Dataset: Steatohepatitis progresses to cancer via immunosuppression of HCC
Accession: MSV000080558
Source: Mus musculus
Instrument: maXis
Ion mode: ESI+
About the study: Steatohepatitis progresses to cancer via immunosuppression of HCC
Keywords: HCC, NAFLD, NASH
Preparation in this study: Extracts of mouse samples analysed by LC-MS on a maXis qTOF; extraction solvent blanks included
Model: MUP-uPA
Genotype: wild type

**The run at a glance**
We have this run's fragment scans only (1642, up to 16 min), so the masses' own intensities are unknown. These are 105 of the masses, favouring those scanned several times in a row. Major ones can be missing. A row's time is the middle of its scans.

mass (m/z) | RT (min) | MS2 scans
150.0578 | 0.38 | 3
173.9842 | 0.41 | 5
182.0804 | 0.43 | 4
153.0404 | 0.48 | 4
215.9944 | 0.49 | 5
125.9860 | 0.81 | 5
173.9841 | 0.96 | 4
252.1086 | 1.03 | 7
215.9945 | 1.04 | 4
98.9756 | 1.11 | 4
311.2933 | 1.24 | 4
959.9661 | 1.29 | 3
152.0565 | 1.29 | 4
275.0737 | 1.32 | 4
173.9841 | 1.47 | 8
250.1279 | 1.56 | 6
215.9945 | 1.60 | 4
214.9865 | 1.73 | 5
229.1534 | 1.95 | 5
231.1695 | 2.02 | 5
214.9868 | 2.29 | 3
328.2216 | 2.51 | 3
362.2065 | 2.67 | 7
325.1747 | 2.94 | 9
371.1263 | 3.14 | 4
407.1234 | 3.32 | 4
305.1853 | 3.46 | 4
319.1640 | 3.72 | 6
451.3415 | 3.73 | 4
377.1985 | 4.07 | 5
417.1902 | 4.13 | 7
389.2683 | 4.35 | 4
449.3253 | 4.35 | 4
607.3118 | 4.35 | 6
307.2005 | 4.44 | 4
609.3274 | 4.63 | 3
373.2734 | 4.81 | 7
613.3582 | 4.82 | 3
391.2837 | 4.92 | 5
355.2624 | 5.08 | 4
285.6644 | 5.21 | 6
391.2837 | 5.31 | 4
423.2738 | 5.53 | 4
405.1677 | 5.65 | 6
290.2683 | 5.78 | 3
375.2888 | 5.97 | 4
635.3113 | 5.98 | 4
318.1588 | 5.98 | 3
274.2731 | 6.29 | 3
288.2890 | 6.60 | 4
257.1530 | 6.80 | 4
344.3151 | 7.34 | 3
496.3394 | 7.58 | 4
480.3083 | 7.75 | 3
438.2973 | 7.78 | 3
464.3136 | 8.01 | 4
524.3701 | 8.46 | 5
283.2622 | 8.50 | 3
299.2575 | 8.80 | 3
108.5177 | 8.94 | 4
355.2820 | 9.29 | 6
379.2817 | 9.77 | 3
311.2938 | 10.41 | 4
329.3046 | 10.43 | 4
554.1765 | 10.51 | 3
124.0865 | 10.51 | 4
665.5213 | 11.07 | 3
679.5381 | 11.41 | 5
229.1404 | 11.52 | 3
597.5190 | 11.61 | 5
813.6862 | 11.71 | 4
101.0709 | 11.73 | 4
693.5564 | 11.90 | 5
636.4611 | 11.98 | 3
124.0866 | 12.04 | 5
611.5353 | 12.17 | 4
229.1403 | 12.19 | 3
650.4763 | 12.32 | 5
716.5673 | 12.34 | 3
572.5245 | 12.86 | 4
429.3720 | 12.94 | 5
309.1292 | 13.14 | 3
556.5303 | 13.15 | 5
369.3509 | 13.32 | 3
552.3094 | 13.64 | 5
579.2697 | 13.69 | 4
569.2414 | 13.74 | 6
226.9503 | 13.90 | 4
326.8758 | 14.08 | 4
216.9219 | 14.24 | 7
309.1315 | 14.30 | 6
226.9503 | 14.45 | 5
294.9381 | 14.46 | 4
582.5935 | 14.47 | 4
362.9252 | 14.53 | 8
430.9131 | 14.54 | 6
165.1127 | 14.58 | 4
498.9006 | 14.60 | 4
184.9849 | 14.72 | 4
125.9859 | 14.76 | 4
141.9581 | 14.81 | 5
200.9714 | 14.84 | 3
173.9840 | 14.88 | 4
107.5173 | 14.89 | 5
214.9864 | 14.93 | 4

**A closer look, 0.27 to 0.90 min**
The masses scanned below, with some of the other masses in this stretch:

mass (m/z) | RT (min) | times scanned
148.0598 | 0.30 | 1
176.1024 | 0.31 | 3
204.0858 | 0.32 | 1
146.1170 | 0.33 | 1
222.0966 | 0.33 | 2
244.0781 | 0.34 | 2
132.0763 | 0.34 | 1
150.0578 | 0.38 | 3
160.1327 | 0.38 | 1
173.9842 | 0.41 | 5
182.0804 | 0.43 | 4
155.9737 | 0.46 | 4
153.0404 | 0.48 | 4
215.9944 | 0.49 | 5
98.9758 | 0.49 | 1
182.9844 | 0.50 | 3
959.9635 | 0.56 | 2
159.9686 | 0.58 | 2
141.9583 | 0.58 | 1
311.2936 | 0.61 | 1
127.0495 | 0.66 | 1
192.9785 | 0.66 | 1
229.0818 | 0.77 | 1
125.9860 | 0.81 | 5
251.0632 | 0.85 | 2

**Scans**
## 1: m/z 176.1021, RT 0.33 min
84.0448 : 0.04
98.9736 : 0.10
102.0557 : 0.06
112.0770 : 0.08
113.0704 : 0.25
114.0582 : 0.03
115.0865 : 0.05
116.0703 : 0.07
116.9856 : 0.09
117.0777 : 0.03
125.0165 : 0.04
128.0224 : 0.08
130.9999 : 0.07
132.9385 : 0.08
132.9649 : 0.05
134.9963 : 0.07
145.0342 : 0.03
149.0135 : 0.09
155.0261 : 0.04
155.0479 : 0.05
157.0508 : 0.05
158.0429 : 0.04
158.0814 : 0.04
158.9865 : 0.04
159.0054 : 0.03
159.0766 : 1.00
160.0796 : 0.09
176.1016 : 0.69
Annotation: Likely formula C6H13N3O3 ([M+H]+, ion C6H14N3O3+). Class: Carboxylic acids and derivatives.
Structure candidates for C6H13N3O3 [M+H]+, most likely first: Citrulline, NC(=O)NCCCC(N)C(=O)O 0.26; other 0.74
Annotated peaks: 176.1016 C6H14N3O3+ (precursor); 159.0766 C6H11N2O3+ (NH3 lost); 116.0703 C5H10NO2+ (CH4N2O lost); 115.0865 C5H11N2O+ (CH3NO2 lost); 113.0704 C5H9N2O+ (CH5NO2 lost); 102.0557 C4H8NO2+ (C2H6N2O lost)

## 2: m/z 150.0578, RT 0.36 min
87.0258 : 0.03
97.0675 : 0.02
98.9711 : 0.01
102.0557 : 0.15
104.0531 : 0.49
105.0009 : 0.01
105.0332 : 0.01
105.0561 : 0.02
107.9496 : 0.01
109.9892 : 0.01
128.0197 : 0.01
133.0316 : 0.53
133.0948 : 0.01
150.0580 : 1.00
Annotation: Best structure, with high confidence: Methionine, CSCCC(N)C(=O)O (C5H11NO2S, [M+H]+). Class: Carboxylic acids and derivatives.
Structure candidates for C5H11NO2S [M+H]+, most likely first: Methionine, CSCCC(N)C(=O)O 0.91; other 0.09
Annotated peaks: 150.0580 C5H12NO2S+ (precursor); 133.0316 C5H9O2S+ (NH3 lost); 104.0531 C4H10NS+ (CH2O2 lost); 102.0557 C4H8NO2+ (CH4S lost); 87.0258 C4H7S+ (CH5NO2 lost)

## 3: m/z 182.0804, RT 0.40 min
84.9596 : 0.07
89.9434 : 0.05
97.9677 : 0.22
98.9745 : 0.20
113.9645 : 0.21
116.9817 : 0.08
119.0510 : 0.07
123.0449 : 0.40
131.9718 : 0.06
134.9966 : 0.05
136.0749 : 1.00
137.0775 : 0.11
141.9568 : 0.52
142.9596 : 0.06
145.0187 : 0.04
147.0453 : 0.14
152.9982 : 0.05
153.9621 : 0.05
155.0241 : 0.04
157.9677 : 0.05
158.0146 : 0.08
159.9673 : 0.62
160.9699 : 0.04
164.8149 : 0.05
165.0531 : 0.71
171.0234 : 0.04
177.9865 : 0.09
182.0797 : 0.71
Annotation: Best structure, with high confidence: Tyrosine, NC(Cc1ccc(O)cc1)C(=O)O (C9H11NO3, [M+H]+). Class: Carboxylic acids and derivatives.
Structure candidates for C9H11NO3 [M+H]+, most likely first: Tyrosine, NC(Cc1ccc(O)cc1)C(=O)O 0.90; other 0.10
Annotated peaks: 182.0797 C9H12NO3+ (precursor); 165.0531 C9H9O3+ (NH3 lost); 147.0453 C9H7O2+ (H2O + NH3 lost); 136.0749 C8H10NO+ tyrosine immonium; 123.0449 C7H7O2+ (C2H5NO lost)

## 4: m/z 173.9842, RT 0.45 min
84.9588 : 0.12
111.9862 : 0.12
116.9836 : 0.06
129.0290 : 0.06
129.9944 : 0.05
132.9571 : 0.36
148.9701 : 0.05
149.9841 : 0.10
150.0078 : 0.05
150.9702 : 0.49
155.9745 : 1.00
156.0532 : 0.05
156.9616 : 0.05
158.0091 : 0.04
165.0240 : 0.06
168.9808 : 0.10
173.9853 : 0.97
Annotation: Reads as inorganic or metal-containing ion.

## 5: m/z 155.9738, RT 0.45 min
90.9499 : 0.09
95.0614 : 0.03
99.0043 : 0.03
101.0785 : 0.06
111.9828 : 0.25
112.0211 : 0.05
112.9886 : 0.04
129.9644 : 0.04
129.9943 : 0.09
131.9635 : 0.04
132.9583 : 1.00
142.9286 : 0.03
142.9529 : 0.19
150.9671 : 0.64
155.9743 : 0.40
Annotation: Reads as inorganic or metal-containing ion.

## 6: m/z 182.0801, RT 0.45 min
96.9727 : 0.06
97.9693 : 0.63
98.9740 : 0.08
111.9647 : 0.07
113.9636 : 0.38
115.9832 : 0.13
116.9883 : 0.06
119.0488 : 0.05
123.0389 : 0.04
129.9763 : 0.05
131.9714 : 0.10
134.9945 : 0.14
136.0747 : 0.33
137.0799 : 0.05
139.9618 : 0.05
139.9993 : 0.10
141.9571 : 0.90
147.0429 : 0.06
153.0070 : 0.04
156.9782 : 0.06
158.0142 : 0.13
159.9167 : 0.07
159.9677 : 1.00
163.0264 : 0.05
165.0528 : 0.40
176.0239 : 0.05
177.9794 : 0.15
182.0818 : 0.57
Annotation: Composition C9H12NO3+; not identified further. This scan alone may not settle the call. Some main peaks are unassigned, so the spectrum may be mixed.

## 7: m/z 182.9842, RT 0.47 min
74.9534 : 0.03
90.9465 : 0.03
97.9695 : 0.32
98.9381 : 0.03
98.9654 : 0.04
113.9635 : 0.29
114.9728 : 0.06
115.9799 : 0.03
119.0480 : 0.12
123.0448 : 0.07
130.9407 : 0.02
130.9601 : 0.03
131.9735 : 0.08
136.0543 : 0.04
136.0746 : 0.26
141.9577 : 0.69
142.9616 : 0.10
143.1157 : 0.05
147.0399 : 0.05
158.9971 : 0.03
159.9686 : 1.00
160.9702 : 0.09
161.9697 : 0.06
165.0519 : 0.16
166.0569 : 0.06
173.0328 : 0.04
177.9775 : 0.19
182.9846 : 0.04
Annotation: Reads as inorganic or metal-containing ion.

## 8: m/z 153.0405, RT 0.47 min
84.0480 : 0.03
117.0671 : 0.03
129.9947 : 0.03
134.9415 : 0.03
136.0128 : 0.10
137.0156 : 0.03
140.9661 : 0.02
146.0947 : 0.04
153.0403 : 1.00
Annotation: [M+H]+ of C5H4N4O2; best candidate, uncertain: Oxypurinol, O=c1nc2[nH][nH]cc-2c(=O)[nH]1.

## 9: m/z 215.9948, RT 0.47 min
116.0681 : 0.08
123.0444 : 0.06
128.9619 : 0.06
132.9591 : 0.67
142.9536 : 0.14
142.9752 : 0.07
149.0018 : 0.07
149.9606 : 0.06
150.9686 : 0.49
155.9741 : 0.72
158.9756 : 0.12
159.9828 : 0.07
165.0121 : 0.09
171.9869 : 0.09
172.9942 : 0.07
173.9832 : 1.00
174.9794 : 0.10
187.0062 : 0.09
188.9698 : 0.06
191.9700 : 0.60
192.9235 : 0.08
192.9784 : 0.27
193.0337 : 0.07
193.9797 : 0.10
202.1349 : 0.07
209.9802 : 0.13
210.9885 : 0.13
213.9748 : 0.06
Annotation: Reads as inorganic or metal-containing ion.

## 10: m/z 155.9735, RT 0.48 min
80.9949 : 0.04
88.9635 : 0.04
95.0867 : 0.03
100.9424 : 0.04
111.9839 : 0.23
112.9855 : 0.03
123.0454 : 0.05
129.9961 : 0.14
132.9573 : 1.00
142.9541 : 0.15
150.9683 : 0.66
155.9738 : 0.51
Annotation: Reads as inorganic or metal-containing ion.

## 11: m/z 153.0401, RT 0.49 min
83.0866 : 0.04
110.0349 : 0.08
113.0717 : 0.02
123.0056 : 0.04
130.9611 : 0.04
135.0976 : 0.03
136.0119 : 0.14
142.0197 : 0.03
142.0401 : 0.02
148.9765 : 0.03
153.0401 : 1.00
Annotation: Best ion formula, uncertain: C5H5N4O2+.

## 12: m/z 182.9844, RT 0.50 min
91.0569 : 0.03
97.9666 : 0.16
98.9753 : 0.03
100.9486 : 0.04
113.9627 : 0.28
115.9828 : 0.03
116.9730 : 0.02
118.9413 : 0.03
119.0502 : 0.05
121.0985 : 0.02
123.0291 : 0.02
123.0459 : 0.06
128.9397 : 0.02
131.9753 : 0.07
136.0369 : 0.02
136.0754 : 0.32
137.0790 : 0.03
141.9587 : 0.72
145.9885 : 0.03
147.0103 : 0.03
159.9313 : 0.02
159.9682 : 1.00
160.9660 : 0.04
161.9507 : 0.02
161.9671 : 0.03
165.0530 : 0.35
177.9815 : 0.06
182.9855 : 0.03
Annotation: Reads as inorganic or metal-containing ion.

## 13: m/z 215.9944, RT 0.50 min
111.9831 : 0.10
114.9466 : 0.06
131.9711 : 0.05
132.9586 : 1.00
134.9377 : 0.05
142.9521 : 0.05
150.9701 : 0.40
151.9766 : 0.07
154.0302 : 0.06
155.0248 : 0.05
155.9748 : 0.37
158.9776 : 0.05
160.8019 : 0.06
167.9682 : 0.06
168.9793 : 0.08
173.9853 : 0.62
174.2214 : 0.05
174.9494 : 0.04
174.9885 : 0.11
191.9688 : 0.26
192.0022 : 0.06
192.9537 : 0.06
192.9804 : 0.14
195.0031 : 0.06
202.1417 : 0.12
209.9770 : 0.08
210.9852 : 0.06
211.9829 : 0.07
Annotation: Reads as inorganic or metal-containing ion.

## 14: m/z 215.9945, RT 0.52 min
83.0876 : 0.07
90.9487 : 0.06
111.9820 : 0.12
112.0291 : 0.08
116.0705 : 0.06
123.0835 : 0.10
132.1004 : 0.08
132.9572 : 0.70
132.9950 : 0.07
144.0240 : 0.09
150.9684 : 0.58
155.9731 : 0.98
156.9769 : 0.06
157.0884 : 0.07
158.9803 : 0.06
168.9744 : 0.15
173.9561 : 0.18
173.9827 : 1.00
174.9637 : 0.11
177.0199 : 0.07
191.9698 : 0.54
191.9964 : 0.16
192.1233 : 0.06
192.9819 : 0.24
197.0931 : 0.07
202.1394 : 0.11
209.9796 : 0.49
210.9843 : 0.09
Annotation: Reads as inorganic or metal-containing ion.

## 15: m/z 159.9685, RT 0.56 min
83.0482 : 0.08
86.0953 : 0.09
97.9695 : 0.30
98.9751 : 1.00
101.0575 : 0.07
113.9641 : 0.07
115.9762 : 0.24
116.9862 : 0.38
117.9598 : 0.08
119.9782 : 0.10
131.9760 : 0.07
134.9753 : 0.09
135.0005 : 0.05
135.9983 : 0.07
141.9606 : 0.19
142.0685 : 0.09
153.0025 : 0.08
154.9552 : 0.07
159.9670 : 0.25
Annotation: Reads as inorganic or metal-containing ion.

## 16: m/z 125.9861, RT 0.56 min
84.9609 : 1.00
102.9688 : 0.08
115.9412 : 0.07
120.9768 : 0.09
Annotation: Reads as calcium adduct ion (CaC3H4NO2+).

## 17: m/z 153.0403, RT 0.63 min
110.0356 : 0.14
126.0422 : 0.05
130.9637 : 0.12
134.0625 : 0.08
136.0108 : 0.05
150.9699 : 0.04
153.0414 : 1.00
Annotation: [M+H]+ of C5H4N4O2; best candidate, uncertain: Oxypurinol, O=c1nc2[nH][nH]cc-2c(=O)[nH]1.

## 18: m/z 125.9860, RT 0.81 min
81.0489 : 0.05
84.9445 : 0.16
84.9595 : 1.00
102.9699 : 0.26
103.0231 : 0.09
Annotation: Best ion formula, uncertain: C3H6Cl2N+. This scan alone may not settle the call.
Annotated peaks: 84.9595 CH3Cl2+ (C2H3N lost)

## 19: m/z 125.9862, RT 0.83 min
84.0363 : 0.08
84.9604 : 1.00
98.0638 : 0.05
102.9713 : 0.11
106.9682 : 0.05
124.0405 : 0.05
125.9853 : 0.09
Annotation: Reads as calcium adduct ion (CaC3H4NO2+).

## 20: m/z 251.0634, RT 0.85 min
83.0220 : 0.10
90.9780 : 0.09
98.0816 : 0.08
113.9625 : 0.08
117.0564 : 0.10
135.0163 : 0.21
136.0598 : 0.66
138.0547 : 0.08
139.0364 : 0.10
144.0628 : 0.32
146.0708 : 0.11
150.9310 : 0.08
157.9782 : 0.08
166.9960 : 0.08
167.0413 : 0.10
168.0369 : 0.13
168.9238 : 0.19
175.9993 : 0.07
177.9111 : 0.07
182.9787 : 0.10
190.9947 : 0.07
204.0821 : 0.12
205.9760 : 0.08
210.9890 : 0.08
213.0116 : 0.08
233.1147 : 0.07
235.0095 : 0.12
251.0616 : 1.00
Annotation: Best ion formula, uncertain: C9H12N2NaO5+. Another ion of the same compound would help confirm this.

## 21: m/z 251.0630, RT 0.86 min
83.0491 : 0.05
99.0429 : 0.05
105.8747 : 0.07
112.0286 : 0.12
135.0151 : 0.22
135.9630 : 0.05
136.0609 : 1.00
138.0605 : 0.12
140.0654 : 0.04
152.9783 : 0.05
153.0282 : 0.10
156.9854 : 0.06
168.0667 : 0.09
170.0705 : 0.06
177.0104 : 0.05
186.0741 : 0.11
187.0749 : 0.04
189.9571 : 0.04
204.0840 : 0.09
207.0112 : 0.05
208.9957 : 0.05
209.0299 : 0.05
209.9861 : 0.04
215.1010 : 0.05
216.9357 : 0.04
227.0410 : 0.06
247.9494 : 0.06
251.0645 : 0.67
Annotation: Best ion formula, uncertain: C9H12N2NaO5+. Another ion of the same compound would help confirm this.
Annotated peaks: 251.0645 C9H12N2NaO5+ (precursor); 186.0741 C8H12NO4+ (CNNaO lost); 168.0667 C8H10NO3+ (CH2NNaO2 lost); 156.9854 C2H2N2NaO5+ (C7H10 lost); 152.9783 C4H2NaO5+ (C5H10N2 lost); 136.0609 C4H10NO4+; 135.0151 C4H4N2NaO2+; 83.0491 C5H7O+

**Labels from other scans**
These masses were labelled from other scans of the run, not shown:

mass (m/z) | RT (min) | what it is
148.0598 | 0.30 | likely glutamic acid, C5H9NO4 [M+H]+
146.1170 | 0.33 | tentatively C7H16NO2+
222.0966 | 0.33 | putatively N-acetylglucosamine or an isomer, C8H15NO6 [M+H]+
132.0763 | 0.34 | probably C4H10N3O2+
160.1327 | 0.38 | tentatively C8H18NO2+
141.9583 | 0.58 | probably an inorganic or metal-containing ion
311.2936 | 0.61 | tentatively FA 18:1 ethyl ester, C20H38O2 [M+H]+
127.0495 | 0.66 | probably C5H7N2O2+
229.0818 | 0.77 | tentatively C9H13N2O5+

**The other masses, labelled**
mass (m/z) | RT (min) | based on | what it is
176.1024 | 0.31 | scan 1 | probably C6H13N3O3 [M+H]+
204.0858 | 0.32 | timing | probably [M+H-H2O]+ of the molecule that gives 222.0966 (putatively N-acetylglucosamine or an isomer)
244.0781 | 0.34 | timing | probably [M+Na]+ of the molecule that gives 222.0966 (putatively N-acetylglucosamine or an isomer)
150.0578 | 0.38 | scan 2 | Methionine, C5H11NO2S [M+H]+
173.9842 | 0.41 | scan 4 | probably an inorganic or metal-containing ion
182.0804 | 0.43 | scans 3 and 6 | Tyrosine, C9H11NO3 [M+H]+
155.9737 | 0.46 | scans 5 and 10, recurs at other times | probably an inorganic or metal-containing ion (perhaps background, or a peak's tail)
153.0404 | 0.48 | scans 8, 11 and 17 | tentatively Oxypurinol, C5H4N4O2 [M+H]+
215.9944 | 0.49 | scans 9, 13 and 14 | probably an inorganic or metal-containing ion
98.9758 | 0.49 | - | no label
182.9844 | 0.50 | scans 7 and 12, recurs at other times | probably an inorganic or metal-containing ion (perhaps background, or a peak's tail)
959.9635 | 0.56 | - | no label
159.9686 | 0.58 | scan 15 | probably an inorganic or metal-containing ion
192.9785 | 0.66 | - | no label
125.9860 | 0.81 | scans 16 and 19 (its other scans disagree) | probably a calcium adduct ion
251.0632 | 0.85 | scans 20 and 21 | tentatively C9H12N2NaO5+

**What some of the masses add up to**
- At 0.33 min, 3 masses probably come from one molecule, putatively N-acetylglucosamine or an isomer (C8H15NO6): 222.0966 [M+H]+, 244.0781 [M+Na]+ and 204.0858 [M+H-H2O]+.